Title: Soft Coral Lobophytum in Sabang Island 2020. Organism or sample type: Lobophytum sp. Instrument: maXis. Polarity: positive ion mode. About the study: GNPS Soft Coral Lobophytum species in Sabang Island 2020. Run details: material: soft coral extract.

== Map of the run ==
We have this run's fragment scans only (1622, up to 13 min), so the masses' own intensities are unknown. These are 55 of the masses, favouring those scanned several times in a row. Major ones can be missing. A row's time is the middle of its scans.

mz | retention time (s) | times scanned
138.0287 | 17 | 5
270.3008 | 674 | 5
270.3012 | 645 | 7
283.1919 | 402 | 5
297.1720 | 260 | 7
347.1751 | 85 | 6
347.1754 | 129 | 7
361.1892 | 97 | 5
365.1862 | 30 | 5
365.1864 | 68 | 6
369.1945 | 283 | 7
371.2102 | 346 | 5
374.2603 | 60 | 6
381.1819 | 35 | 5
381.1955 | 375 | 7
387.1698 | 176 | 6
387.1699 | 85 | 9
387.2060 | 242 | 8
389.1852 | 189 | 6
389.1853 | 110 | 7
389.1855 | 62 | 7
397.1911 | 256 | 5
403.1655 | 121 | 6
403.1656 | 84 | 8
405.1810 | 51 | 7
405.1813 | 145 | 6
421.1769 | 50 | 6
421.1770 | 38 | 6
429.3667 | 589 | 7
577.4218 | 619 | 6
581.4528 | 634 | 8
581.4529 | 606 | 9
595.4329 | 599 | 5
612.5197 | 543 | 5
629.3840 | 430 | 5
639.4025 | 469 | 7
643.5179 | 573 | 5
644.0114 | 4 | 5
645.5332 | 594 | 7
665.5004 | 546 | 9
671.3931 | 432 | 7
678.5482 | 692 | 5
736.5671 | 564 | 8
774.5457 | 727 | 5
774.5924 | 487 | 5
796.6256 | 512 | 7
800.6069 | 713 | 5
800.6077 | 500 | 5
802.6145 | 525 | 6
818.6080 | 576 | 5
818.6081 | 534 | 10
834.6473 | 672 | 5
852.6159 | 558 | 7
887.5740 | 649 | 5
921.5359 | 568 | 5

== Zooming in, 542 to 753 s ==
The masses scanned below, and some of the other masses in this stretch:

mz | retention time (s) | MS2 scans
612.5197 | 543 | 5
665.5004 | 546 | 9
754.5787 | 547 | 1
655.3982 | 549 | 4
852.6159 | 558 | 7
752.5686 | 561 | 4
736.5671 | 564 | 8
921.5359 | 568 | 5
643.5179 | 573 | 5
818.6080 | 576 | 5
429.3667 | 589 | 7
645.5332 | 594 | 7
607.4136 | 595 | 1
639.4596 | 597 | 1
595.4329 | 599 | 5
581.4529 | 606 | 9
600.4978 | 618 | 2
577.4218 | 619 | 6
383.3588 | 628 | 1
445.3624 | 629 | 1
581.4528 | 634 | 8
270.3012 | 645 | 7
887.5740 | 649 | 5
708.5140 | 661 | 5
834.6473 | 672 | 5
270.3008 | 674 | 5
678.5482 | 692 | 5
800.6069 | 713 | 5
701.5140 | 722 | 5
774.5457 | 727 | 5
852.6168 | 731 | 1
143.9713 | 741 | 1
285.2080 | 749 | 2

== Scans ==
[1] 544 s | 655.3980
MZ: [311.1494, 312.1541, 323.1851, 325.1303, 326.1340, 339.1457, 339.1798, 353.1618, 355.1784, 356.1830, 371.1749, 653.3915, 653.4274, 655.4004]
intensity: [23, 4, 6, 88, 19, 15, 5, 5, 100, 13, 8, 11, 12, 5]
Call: Best ion formula, uncertain: C40H56NaO6+. The call may need more than this one scan. Some main peaks are unassigned, so the spectrum may be mixed.

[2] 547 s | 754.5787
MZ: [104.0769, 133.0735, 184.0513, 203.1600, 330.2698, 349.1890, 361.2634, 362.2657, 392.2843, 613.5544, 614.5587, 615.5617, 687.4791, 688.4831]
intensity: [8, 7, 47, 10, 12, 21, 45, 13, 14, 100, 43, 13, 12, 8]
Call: Tentatively the lipid PE O-38:4 (C43H80NO7P, [M+H]+).

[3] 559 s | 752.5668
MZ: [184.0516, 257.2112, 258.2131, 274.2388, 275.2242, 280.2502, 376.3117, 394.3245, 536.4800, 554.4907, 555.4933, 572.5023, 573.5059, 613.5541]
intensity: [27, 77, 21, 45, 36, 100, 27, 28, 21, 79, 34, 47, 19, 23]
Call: Mass differences fit C6H12O6 to 572.5023. No confident formula. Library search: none.

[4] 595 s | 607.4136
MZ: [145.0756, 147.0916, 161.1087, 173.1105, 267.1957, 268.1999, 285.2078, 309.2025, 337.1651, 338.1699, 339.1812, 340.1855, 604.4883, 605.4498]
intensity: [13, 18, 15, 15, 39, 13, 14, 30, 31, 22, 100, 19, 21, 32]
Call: No confident formula. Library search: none.

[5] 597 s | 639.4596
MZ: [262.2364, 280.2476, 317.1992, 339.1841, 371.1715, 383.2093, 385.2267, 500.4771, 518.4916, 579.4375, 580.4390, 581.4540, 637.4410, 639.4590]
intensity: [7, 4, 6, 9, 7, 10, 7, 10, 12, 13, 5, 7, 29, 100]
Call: Mass differences fit C2H4O2 to 579.4375. No confident formula. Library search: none.

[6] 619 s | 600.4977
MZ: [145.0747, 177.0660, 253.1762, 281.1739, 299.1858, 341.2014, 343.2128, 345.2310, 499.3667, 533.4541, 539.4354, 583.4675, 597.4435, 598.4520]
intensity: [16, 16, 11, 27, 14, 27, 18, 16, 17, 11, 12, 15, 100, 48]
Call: No confident formula. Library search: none.

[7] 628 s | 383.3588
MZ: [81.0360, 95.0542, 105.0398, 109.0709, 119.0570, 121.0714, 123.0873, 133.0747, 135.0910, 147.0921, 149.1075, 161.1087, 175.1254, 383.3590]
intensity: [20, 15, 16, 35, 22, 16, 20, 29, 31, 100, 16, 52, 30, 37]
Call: Small ions: 149.1075 C9H13N2+. No confident formula. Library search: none.

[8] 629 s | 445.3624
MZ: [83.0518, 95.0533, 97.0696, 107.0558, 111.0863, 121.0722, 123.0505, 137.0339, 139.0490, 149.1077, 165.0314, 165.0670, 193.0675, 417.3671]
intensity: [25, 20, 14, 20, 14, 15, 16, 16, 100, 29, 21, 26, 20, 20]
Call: Mass differences fit CO to 417.3671. Small ions: 149.1077 C9H13N2+. No confident formula. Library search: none.

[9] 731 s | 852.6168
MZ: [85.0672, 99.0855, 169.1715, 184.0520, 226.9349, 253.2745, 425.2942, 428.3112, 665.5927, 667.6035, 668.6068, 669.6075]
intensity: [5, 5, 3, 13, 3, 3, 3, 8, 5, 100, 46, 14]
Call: Best ion formula, uncertain: C48H87NO9P+.
Peak assignments: 667.6035: C45H79O3+

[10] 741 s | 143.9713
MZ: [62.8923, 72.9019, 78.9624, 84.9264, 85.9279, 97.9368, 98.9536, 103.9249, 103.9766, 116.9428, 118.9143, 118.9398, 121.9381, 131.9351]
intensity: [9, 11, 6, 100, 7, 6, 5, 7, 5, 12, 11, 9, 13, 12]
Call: Reads as inorganic or metal-containing ion.

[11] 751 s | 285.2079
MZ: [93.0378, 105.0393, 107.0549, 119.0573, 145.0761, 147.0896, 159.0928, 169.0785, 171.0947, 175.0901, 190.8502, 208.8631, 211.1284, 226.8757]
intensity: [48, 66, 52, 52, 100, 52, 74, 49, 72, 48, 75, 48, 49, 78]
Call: No confident formula. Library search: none.

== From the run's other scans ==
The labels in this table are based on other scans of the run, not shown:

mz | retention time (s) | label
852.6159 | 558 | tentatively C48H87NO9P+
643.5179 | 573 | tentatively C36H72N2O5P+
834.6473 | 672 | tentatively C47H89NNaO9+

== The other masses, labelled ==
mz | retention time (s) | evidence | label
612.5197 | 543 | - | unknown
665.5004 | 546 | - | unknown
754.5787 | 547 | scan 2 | tentatively PE O-38:4, C43H80NO7P [M+H]+
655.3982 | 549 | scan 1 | tentatively C40H56NaO6+ (the spectrum may be mixed)
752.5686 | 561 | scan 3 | unknown
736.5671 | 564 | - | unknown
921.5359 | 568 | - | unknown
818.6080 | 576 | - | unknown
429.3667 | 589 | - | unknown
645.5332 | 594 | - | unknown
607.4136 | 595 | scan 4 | unknown
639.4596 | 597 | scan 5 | unknown
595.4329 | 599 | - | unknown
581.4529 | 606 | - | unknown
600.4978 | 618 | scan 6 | unknown
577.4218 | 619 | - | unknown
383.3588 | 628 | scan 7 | unknown
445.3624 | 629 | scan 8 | unknown
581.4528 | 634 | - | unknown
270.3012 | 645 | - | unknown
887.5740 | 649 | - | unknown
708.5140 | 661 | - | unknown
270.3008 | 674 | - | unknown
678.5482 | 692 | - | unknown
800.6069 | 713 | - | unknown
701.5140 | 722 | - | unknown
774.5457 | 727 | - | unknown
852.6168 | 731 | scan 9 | tentatively C48H87NO9P+
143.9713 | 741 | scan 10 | probably an inorganic or metal-containing ion
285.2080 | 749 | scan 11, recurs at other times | unknown (perhaps background, or a peak's tail)